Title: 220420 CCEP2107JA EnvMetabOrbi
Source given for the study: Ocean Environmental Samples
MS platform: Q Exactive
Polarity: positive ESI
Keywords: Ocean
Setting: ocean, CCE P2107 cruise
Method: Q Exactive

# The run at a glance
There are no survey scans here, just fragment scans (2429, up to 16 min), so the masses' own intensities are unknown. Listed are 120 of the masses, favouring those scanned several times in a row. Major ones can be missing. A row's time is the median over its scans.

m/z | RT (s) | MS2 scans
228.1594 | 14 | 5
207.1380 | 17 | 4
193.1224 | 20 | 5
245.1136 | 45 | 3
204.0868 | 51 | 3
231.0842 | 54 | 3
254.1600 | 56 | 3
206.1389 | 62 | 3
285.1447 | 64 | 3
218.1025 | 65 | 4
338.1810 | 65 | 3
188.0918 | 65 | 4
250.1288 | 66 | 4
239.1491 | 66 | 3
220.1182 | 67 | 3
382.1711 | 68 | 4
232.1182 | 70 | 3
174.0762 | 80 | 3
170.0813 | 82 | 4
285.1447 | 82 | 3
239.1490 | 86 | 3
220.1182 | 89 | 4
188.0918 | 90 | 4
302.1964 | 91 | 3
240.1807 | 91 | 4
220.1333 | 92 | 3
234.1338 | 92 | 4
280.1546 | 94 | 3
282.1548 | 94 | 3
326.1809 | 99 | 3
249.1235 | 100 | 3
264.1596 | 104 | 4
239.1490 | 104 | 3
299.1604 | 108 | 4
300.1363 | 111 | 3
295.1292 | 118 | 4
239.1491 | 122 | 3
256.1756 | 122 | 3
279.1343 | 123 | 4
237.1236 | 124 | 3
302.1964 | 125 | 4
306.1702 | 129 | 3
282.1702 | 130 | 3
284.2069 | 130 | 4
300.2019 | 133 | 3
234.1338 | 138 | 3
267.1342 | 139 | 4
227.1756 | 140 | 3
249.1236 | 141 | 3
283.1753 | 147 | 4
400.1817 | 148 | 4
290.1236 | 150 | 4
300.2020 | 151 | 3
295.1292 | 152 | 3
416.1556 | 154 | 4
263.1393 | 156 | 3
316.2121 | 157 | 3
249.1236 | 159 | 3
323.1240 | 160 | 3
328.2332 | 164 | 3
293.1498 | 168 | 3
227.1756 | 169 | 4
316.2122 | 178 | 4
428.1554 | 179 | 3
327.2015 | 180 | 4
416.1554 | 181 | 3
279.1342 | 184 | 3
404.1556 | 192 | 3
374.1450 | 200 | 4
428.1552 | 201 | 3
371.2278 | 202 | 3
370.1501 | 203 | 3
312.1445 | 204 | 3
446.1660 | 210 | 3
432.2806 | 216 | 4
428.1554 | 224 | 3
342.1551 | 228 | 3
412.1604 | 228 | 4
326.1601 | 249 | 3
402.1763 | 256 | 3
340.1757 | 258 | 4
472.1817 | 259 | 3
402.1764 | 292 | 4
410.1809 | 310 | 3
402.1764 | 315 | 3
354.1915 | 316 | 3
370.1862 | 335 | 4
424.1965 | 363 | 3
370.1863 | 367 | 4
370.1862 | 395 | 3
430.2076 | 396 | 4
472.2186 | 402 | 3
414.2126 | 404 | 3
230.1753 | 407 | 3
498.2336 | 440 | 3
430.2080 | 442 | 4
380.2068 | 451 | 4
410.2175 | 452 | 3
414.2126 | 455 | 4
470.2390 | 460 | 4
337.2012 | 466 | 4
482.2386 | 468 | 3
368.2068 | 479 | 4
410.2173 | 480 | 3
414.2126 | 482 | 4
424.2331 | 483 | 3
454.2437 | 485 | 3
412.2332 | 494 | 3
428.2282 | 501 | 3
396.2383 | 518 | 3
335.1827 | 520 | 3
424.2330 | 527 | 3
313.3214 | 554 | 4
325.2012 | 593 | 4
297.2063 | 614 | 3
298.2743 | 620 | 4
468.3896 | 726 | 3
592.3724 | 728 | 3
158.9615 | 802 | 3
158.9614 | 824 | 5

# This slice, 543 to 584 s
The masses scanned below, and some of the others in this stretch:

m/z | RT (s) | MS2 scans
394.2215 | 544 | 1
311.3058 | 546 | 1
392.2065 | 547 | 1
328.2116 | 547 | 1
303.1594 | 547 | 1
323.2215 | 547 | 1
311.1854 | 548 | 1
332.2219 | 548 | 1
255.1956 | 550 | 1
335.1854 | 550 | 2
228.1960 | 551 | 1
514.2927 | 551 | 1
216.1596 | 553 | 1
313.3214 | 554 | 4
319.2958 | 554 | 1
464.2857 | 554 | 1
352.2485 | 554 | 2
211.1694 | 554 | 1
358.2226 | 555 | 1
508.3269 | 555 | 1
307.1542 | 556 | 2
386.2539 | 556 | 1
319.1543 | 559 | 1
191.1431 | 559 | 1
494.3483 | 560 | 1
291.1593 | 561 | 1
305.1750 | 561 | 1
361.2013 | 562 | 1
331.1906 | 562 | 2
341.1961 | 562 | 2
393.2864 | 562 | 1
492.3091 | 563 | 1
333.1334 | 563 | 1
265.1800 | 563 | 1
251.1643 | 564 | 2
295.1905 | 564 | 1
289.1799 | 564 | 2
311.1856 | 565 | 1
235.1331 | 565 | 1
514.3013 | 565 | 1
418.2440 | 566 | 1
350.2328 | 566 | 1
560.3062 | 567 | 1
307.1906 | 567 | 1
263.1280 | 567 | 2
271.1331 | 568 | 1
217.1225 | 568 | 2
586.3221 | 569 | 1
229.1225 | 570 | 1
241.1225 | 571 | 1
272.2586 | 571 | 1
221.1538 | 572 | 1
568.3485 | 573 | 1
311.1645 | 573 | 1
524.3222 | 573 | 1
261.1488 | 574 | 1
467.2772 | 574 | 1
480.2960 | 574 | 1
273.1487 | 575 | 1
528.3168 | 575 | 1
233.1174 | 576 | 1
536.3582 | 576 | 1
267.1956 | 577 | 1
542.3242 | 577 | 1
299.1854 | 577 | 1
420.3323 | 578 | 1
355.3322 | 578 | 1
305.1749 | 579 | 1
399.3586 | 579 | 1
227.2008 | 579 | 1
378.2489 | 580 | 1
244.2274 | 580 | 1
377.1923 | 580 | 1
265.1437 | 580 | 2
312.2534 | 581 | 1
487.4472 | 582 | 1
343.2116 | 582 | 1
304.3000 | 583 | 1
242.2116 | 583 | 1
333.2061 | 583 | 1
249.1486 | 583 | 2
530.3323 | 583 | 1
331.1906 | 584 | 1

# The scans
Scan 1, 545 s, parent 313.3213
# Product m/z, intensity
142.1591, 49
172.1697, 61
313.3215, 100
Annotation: C19H41N2O+; most likely C19H40N2O as [M+H]+. No structure assigned.
Fragment ions:
- 142.1591 C9H20N+
- 172.1697 C10H22NO+
- 313.3215 C19H41N2O+ precursor
Chance of each structure for C19H40N2O [M+H]+:
- CCCCCCCCNCCC(=O)NCCCCCCCC (in silico) (10%)
- not listed (90%)

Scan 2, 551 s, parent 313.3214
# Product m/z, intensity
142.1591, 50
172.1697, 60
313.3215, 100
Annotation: C19H41N2O+; most likely C19H40N2O as [M+H]+. No structure assigned. Class: Carboxylic acids and derivatives.
Fragment ions:
- 142.1591 C9H20N+
- 172.1697 C10H22NO+
- 313.3215 C19H41N2O+ precursor
Chance of each structure for C19H40N2O [M+H]+:
- CCCCCCCCNCCC(=O)NCCCCCCCC (in silico) (10%)
- not listed (90%)

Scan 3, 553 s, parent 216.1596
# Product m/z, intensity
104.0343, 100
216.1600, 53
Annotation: Best ion formula, uncertain: C11H22NO3+.
Fragment ions:
- 104.0343 C3H6NO3+
- 216.1600 C11H22NO3+ precursor
Chance of each structure for C11H21NO3 [M+H]+:
- 3-oxo-3-(2,4,4-trimethylpentan-2-ylamino)propanoic acid, CC(C)(C)CC(C)(C)NC(=O)CC(=O)O (19%)
- methyl 2-oxo-2-(2,4,4-trimethylpentan-2-ylamino)acetate, COC(=O)C(=O)NC(C)(C)CC(C)(C)C (4%)
- not listed (77%)

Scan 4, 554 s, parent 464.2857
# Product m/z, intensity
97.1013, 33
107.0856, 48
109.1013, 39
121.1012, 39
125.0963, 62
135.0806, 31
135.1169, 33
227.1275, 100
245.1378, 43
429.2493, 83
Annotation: Best ion formula, uncertain: C22H42NO9+.
Fragment ions:
- 97.1013 C7H13+
- 107.0856 C8H11+
- 109.1013 C8H13+
- 121.1012 C9H13+
- 125.0963 C8H13O+
- 135.0806 C9H11O+
- 135.1169 C10H15+
- 227.1275 C12H19O4+
- 245.1378 C12H21O5+
- 429.2493 C22H37O8+ (loss of H2O + NH3)

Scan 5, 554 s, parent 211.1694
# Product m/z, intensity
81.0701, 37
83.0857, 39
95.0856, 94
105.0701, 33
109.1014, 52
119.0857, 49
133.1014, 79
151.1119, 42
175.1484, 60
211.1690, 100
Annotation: C13H23O2+; most likely C13H22O2 as [M+H]+. No structure assigned.
Fragment ions:
- 81.0701 C6H9+
- 83.0857 C6H11+
- 95.0856 C7H11+
- 105.0701 C8H9+
- 109.1014 C8H13+
- 133.1014 C10H13+
- 151.1119 C10H15O+ (loss of C3H8O)
- 175.1484 C13H19+ (loss of 2 H2O)
- 211.1690 C13H23O2+ precursor

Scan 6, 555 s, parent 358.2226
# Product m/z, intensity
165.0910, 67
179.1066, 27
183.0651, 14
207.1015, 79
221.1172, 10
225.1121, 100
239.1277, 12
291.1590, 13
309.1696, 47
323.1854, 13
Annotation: C18H32NO6+; most likely C18H28O6 as [M+NH4]+. No structure assigned.
Fragment ions:
- 165.0910 C10H13O2+
- 179.1066 C11H15O2+
- 183.0651 C9H11O4+
- 225.1121 C12H17O4+
- 239.1277 C13H19O4+
- 291.1590 C17H23O4+
- 309.1696 C17H25O5+
- 323.1854 C18H27O5+ (loss of H2O + NH3)

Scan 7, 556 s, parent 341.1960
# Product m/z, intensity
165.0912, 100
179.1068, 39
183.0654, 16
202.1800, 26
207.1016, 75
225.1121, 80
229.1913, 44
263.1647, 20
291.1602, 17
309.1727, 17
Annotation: C18H29O6+; most likely C18H28O6 as [M+H]+. No structure assigned.
Fragment ions:
- 165.0912 C10H13O2+
- 179.1068 C11H15O2+
- 183.0654 C9H11O4+
- 207.1016 C12H15O3+
- 225.1121 C12H17O4+
- 263.1647 C16H23O3+ (loss of C2H6O3)
- 291.1602 C17H23O4+

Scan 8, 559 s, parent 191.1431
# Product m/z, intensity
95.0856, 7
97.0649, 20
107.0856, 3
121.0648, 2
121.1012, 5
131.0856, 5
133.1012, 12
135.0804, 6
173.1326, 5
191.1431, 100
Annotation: The ion is C13H19O+.
Fragment ions:
- 95.0856 C7H11+ (loss of C6H8O)
- 97.0649 C6H9O+ (loss of C7H10)
- 107.0856 C8H11+ (loss of C5H8O)
- 121.0648 C8H9O+ (loss of C5H10)
- 121.1012 C9H13+ (loss of C4H6O)
- 131.0856 C10H11+ (loss of C3H8O)
- 133.1012 C10H13+ (loss of C3H6O)
- 135.0804 C9H11O+ (loss of C4H8)
- 173.1326 C13H17+ (loss of H2O)
- 191.1431 C13H19O+ precursor

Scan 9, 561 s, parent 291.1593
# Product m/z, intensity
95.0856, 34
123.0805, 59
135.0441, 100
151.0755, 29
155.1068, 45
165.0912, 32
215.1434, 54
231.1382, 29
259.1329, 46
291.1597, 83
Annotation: The ion is C17H23O4+.
Fragment ions:
- 95.0856 C7H11+
- 123.0805 C8H11O+
- 135.0441 C8H7O2+
- 151.0755 C9H11O2+
- 155.1068 C9H15O2+
- 165.0912 C10H13O2+
- 215.1434 C15H19O+ (loss of C2H4O3)
- 231.1382 C15H19O2+ (loss of C2H4O2)
- 259.1329 C16H19O3+ (loss of CH4O)
- 291.1597 C17H23O4+ precursor

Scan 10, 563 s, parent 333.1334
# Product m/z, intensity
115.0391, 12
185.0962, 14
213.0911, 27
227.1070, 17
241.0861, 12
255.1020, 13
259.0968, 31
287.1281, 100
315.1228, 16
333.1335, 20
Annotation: C18H21O6+; most likely C18H20O6 as [M+H]+. No structure assigned.
Fragment ions:
- 115.0391 C5H7O3+
- 185.0962 C13H13O+
- 213.0911 C14H13O2+
- 227.1070 C15H15O2+
- 241.0861 C15H13O3+ (loss of C3H8O3)
- 255.1020 C16H15O3+ (loss of C2H6O3)
- 259.0968 C15H15O4+ (loss of C3H6O2)
- 287.1281 C17H19O4+ (loss of CH2O2)
- 315.1228 C18H19O5+ (loss of H2O)
- 333.1335 C18H21O6+ precursor

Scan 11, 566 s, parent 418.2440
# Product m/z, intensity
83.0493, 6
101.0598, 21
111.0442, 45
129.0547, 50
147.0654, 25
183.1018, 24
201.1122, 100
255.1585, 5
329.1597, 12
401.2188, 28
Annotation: The ion is C20H36NO8+.
Fragment ions:
- 83.0493 C5H7O+
- 101.0598 C5H9O2+
- 111.0442 C6H7O2+
- 129.0547 C6H9O3+
- 147.0654 C6H11O4+
- 183.1018 C10H15O3+
- 201.1122 C10H17O4+
- 255.1585 C14H23O4+
- 329.1597 C16H25O7+ (loss of C4H11NO)

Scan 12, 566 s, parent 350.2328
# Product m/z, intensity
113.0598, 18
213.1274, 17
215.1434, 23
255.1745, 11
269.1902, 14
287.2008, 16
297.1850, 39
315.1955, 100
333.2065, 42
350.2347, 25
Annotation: C20H32NO4+; most likely C20H28O4 as [M+NH4]+. No structure assigned.
Fragment ions:
- 113.0598 C6H9O2+
- 215.1434 C15H19O+
- 255.1745 C18H23O+
- 269.1902 C19H25O+
- 287.2008 C19H27O2+ (loss of CH5NO2)
- 297.1850 C20H25O2+ (loss of 2 H2O + NH3)
- 315.1955 C20H27O3+ (loss of H2O + NH3)
- 333.2065 C20H29O4+ (loss of NH3)
- 350.2347 C20H32NO4+ precursor

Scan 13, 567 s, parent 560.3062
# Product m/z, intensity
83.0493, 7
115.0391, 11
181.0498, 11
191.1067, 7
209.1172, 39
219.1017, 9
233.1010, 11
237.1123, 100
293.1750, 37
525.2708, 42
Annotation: C27H46NO11+; most likely C27H42O11 as [M+NH4]+. No structure assigned.
Fragment ions:
- 83.0493 C5H7O+
- 115.0391 C5H7O3+
- 181.0498 C9H9O4+
- 191.1067 C12H15O2+
- 209.1172 C12H17O3+
- 219.1017 C13H15O3+
- 237.1123 C13H17O4+
- 293.1750 C17H25O4+
- 525.2708 C27H41O10+ (loss of H2O + NH3)

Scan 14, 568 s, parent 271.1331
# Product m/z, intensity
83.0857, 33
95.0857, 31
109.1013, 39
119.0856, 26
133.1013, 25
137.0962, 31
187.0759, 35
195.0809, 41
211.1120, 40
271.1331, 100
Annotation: Best ion formula, uncertain: C17H19O3+. May be an in-source fragment.
Fragment ions:
- 83.0857 C6H11+
- 95.0857 C7H11+
- 109.1013 C8H13+
- 119.0856 C9H11+
- 133.1013 C10H13+
- 137.0962 C9H13O+
- 187.0759 C12H11O2+ (loss of C5H8O)
- 195.0809 C14H11O+ (loss of C3H8O2)
- 211.1120 C15H15O+ (loss of C2H4O2)
- 271.1331 C17H19O3+ precursor

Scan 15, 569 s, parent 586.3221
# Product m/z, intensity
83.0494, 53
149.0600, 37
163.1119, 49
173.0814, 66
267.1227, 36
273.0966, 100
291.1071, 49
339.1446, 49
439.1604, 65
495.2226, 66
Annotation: Best ion formula, uncertain: C29H48NO11+.
Fragment ions:
- 83.0494 C5H7O+
- 149.0600 C9H9O2+
- 163.1119 C11H15O+
- 173.0814 C8H13O4+
- 267.1227 C14H19O5+
- 273.0966 C12H17O7+
- 291.1071 C12H19O8+
- 339.1446 C17H23O7+

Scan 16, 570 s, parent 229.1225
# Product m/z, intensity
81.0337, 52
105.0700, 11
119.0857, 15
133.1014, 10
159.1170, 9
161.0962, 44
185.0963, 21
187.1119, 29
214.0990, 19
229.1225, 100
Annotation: The ion is C15H17O2+. May be an in-source fragment.
Fragment ions:
- 81.0337 C5H5O+
- 105.0700 C8H9+
- 119.0857 C9H11+
- 133.1014 C10H13+ (loss of C5H4O2)
- 159.1170 C12H15+ (loss of C3H2O2)
- 161.0962 C11H13O+ (loss of C4H4O)
- 185.0963 C13H13O+ (loss of C2H4O)
- 187.1119 C13H15O+ (loss of C2H2O)
- 214.0990 C14H14O2+•
- 229.1225 C15H17O2+ precursor

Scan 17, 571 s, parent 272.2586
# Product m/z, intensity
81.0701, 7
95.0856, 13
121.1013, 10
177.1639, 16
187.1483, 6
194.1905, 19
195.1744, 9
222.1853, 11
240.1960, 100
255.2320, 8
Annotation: Best ion formula, uncertain: C16H34NO2+. Some main peaks are unassigned, so the spectrum may be mixed.

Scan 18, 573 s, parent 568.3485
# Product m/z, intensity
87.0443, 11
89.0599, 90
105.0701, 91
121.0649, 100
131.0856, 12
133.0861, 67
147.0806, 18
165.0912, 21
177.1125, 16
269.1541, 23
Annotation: C30H50NO9+; most likely C30H46O9 as [M+NH4]+. No structure assigned.
Fragment ions:
- 87.0443 C4H7O2+
- 89.0599 C4H9O2+
- 105.0701 C8H9+
- 121.0649 C8H9O+
- 131.0856 C10H11+
- 133.0861 C6H13O3+
- 147.0806 C10H11O+
- 165.0912 C10H13O2+
- 177.1125 C8H17O4+
- 269.1541 C18H21O2+
Chance of each structure for C30H46O9 [M+NH4]+:
- CC(c1ccccc1)c1ccc(OCCOCCOCCOCCOCCOCCOCCOCCO)cc1 (in silico) (10%)
- not listed (90%)

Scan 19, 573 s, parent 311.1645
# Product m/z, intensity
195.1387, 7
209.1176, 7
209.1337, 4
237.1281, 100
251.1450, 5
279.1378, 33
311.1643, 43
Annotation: The ion is C20H23O3+.
Fragment ions:
- 195.1387 C12H19O2+
- 209.1176 C12H17O3+
- 237.1281 C17H17O+ (loss of C3H6O2)
- 279.1378 C19H19O2+ (loss of CH4O)
- 311.1643 C20H23O3+ precursor

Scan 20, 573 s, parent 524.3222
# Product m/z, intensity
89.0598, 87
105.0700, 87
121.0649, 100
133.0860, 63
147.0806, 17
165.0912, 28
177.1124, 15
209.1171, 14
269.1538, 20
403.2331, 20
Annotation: Best ion formula, uncertain: C28H46NO8+.
Fragment ions:
- 105.0700 C8H9+
- 121.0649 C8H9O+
- 147.0806 C10H11O+
- 165.0912 C10H13O2+
- 209.1171 C12H17O3+
- 269.1538 C18H21O2+
- 403.2331 C20H35O8+

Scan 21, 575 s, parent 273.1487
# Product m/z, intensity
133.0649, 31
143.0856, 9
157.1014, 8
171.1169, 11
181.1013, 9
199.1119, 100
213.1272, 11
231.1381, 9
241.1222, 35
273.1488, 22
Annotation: The ion is C17H21O3+.
Fragment ions:
- 133.0649 C9H9O+
- 143.0856 C11H11+
- 157.1014 C12H13+
- 171.1169 C13H15+
- 181.1013 C14H13+ (loss of C3H8O3)
- 199.1119 C14H15O+ (loss of C3H6O2)
- 213.1272 C15H17O+ (loss of C2H4O2)
- 231.1381 C15H19O2+ (loss of C2H2O)
- 241.1222 C16H17O2+ (loss of CH4O)
- 273.1488 C17H21O3+ precursor

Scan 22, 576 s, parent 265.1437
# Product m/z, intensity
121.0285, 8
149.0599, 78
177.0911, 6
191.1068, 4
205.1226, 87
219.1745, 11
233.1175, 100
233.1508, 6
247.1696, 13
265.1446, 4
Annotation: C15H21O4+; most likely C15H20O4 as [M+H]+. No structure assigned. Class: Organooxygen compounds.
Fragment ions:
- 121.0285 C7H5O2+
- 149.0599 C9H9O2+
- 177.0911 C11H13O2+ (loss of C4H8O2)
- 191.1068 C12H15O2+ (loss of C3H6O2)
- 205.1226 C13H17O2+ (loss of C2H4O2)
- 233.1175 C14H17O3+ (loss of CH4O)
- 265.1446 C15H21O4+ precursor
Chance of each structure for C15H20O4 [M+H]+:
- methyl 6-(4-ethoxyphenyl)-6-oxohexanoate, CCOc1ccc(C(=O)CCCCC(=O)OC)cc1 (44%)
- not listed (56%)

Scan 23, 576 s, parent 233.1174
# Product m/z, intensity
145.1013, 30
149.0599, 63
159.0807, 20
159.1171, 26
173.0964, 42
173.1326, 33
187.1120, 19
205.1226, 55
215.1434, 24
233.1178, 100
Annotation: The ion is C14H17O3+.
Fragment ions:
- 145.1013 C11H13+ (loss of C3H4O3)
- 149.0599 C9H9O2+ (loss of C5H8O)
- 159.0807 C11H11O+ (loss of C3H6O2)
- 159.1171 C12H15+ (loss of C2H2O3)
- 173.0964 C12H13O+ (loss of C2H4O2)
- 187.1120 C13H15O+ (loss of CH2O2)
- 205.1226 C13H17O2+ (loss of CO)
- 233.1178 C14H17O3+ precursor

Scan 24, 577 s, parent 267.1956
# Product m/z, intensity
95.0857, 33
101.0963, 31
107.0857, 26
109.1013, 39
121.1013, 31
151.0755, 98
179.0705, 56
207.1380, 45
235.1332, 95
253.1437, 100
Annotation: Best ion formula, uncertain: C16H27O3+.
Fragment ions:
- 95.0857 C7H11+
- 101.0963 C6H13O+
- 107.0857 C8H11+
- 109.1013 C8H13+
- 121.1013 C9H13+
- 151.0755 C9H11O2+
- 207.1380 C13H19O2+ (loss of C3H8O)
Chance of each structure for C16H26O3 [M+H]+:
- Juvenile hormone II acid, CCC1(C)OC1CCC(C)=CCCC(C)=CC(=O)O (6%)
- COC(=O)C=C(C)CCC=C(C)CCC1OC1(C)C (4%)
- 3,4-Dimethyl-5-propyl-2-furanheptanoic acid, CCCc1oc(CCCCCCC(=O)O)c(C)c1C (3%)
- not listed (87%)

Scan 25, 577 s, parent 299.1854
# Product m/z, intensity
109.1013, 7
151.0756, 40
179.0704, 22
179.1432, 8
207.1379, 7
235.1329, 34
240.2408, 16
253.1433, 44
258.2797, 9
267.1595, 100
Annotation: C16H27O5+; most likely C16H26O5 as [M+H]+. No structure assigned.
Fragment ions:
- 109.1013 C8H13+
- 151.0756 C9H11O2+
- 179.1432 C12H19O+
- 207.1379 C13H19O2+ (loss of C3H8O3)
- 235.1329 C14H19O3+
- 253.1433 C14H21O4+ (loss of C2H6O)
- 267.1595 C15H23O4+ (loss of CH4O)
Chance of each structure for C16H26O5 [M+H]+:
- Asperpentenone A, CCC(C)C1(OC)OC(C)C2(OC)C(=O)C(C)=C(OC)C12 (16%)
- CCOC(=O)C(CC(=O)OC)C1CC(C)OC(C2CC2)C1 (14%)
- CCOC(=O)CCC1CCCC(CCC(=O)OCC)C1=O (5%)
- not listed (65%)

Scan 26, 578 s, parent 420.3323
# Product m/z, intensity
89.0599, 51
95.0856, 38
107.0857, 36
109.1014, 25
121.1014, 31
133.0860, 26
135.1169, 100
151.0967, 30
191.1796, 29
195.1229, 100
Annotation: C22H46NO6+; most likely C22H42O6 as [M+NH4]+. No structure assigned.
Fragment ions:
- 95.0856 C7H11+
- 107.0857 C8H11+
- 109.1014 C8H13+
- 121.1014 C9H13+
- 135.1169 C10H15+
- 151.0967 C6H15O4+
- 191.1796 C14H23+
- 195.1229 C8H19O5+

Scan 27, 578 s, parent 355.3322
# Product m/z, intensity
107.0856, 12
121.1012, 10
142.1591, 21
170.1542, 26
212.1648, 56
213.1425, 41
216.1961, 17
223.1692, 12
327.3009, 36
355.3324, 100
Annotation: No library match. Formula: undetermined. Losses from the precursor: C2H4 to 327.3009. By mass alone: 170.1542 C10H20NO+, 142.1591 C9H20N+, 121.1012 C9H13+, 107.0856 C8H11+.

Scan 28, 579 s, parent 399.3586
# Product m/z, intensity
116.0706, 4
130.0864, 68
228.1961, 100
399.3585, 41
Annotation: C23H47N2O3+; most likely C23H46N2O3 as [M+H]+. No structure assigned. Class: Carboxylic acids and derivatives.
Fragment ions:
- 116.0706 C5H10NO2+
- 130.0864 C6H12NO2+
- 228.1961 C13H26NO2+
- 399.3585 C23H47N2O3+ precursor

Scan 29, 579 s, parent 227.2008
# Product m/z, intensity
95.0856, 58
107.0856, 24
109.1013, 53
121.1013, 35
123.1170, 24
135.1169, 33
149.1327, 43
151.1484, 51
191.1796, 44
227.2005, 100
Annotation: C14H27O2+; most likely C14H26O2 as [M+H]+. No structure assigned.
Fragment ions:
- 95.0856 C7H11+
- 107.0856 C8H11+
- 109.1013 C8H13+
- 121.1013 C9H13+
- 123.1170 C9H15+
- 149.1327 C11H17+
- 151.1484 C11H19+ (loss of C3H8O2)
- 191.1796 C14H23+ (loss of 2 H2O)
- 227.2005 C14H27O2+ precursor

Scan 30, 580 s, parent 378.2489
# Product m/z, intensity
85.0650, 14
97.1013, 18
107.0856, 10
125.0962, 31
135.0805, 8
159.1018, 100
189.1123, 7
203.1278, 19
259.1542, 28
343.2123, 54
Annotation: C18H36NO7+; most likely C18H32O7 as [M+NH4]+. No structure assigned.
Fragment ions:
- 85.0650 C5H9O+
- 97.1013 C7H13+
- 107.0856 C8H11+
- 125.0962 C8H13O+
- 135.0805 C9H11O+
- 159.1018 C8H15O3+
- 189.1123 C9H17O4+
- 203.1278 C10H19O4+
- 259.1542 C13H23O5+
- 343.2123 C18H31O6+ (loss of H2O + NH3)

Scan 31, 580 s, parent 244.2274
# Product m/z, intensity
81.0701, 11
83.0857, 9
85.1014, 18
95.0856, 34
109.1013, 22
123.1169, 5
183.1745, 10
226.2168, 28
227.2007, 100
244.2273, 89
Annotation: Elutes with scan 29, and together they fit one molecule, C14H26O2, as [M+H]+ there and [M+NH4]+ here. So this ion is probably C14H30NO2+.
Fragment ions:
- 81.0701 C6H9+
- 83.0857 C6H11+
- 85.1014 C6H13+
- 95.0856 C7H11+
- 109.1013 C8H13+
- 123.1169 C9H15+
- 183.1745 C12H23O+ (loss of C2H7NO)
- 226.2168 C14H28NO+ (loss of H2O)
- 227.2007 C14H27O2+ (loss of NH3)
- 244.2273 C14H30NO2+ precursor

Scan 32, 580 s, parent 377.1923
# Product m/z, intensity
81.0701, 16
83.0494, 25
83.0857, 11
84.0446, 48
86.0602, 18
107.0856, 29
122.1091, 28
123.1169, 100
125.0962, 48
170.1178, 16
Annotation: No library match. Candidate ion formulas, none certain: C16H29N2O8+ 0.51. Under C16H29N2O8+: assigned ions: 170.1178 C9H16NO2+, 125.0962 C8H13O+, 123.1169 C9H15+, 107.0856 C8H11+, 86.0602 C4H8NO+, 84.0446 C4H6NO+, 83.0857 C6H11+, 83.0494 C5H7O+, 81.0701 C6H9+.

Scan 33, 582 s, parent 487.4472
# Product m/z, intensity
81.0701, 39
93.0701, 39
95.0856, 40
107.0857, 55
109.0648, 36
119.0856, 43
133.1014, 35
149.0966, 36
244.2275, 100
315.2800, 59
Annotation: The ion at 244.2275 would be the monomer if this is a proton-bound dimer. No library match. Candidate ion formulas, none certain: C28H59N2O4+ 0.64. Under C28H59N2O4+: assigned product ions: 244.2275 C14H30NO2+, 149.0966 C10H13O+, 133.1014 C10H13+, 119.0856 C9H11+, 109.0648 C7H9O+, 107.0857 C8H11+, 95.0856 C7H11+, 93.0701 C7H9+, 81.0701 C6H9+.

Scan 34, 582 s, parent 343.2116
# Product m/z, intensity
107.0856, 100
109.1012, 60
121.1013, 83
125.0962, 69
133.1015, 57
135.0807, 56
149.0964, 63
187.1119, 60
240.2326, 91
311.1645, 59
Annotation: Best ion formula, uncertain: C18H31O6+.
Fragment ions:
- 107.0856 C8H11+
- 109.1012 C8H13+
- 121.1013 C9H13+
- 125.0962 C8H13O+
- 133.1015 C10H13+
- 135.0807 C9H11O+
- 149.0964 C10H13O+
- 187.1119 C13H15O+

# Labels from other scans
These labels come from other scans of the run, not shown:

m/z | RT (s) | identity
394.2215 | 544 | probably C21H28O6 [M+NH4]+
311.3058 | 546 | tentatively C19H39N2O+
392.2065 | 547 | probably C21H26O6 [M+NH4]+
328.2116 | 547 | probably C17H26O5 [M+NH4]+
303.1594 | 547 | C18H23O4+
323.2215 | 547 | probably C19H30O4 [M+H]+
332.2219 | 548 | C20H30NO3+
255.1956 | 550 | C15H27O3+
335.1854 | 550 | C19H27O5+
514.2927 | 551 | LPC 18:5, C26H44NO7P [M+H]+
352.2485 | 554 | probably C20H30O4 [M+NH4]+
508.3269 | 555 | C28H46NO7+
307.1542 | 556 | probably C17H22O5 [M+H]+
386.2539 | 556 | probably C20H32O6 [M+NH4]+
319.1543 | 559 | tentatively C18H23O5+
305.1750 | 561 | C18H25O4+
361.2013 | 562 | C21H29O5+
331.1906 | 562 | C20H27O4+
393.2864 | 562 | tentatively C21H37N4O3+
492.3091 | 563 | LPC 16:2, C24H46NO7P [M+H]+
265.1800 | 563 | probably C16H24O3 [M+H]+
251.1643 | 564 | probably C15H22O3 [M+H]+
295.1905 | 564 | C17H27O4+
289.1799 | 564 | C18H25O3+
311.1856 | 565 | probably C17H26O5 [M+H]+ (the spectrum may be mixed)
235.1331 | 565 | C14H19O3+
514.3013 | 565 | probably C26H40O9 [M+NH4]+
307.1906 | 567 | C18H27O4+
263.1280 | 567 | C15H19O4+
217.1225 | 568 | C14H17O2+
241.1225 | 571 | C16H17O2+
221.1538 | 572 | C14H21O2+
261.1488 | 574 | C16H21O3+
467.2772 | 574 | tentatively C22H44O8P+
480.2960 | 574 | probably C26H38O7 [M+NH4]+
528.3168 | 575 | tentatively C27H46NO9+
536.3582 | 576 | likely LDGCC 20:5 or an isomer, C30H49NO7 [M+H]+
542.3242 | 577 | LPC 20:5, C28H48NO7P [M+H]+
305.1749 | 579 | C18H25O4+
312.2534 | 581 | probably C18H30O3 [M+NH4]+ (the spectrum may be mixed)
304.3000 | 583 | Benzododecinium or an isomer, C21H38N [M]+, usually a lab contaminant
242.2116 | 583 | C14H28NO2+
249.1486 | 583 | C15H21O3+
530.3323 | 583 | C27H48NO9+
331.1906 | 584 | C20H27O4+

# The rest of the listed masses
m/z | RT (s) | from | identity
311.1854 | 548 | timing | probably [M+H]+ of the molecule that gives 328.2116 (C17H26O5)
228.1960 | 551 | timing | probably [M+NH4]+ of the molecule that gives 211.1694 (C13H22O2)
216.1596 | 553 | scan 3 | tentatively C11H22NO3+
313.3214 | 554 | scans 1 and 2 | probably C19H40N2O [M+H]+
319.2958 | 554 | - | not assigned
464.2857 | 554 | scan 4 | tentatively C22H42NO9+
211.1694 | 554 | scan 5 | probably C13H22O2 [M+H]+
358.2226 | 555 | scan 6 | probably C18H28O6 [M+NH4]+
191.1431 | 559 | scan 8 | C13H19O+
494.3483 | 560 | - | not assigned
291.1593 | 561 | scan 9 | C17H23O4+
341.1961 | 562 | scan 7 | probably C18H28O6 [M+H]+
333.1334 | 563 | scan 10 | probably C18H20O6 [M+H]+
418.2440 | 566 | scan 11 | C20H36NO8+
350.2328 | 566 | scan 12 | probably C20H28O4 [M+NH4]+
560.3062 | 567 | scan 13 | probably C27H42O11 [M+NH4]+
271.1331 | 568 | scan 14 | tentatively C17H19O3+
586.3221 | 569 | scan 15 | tentatively C29H48NO11+
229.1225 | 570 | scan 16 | C15H17O2+
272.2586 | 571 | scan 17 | tentatively C16H34NO2+ (the spectrum may be mixed)
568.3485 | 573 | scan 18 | probably C30H46O9 [M+NH4]+
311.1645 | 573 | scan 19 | C20H23O3+
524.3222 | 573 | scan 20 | tentatively C28H46NO8+
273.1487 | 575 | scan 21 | C17H21O3+
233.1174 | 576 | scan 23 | C14H17O3+
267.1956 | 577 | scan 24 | tentatively C16H27O3+
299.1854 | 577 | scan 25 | probably C16H26O5 [M+H]+
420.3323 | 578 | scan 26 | probably C22H42O6 [M+NH4]+
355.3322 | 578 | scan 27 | not assigned
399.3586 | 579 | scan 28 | probably C23H46N2O3 [M+H]+
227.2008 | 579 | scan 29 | probably C14H26O2 [M+H]+
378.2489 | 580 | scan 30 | probably C18H32O7 [M+NH4]+
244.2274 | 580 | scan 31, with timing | probably [M+NH4]+ of the molecule that gives 227.2008 (C14H26O2)
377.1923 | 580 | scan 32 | not assigned
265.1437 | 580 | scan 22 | probably C15H20O4 [M+H]+
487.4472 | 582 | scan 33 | not assigned
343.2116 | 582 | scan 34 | tentatively C18H31O6+
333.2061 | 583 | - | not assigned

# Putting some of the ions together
- At 547 s, 2 masses probably come from one molecule, C17H26O5: 328.2116 [M+NH4]+ and 311.1854 [M+H]+.
- At 554 s, 2 masses probably come from one molecule, C13H22O2: 211.1694 [M+H]+ and 228.1960 [M+NH4]+.
- At 579 s, 2 masses probably come from one molecule, C14H26O2: 227.2008 [M+H]+ and 244.2274 [M+NH4]+.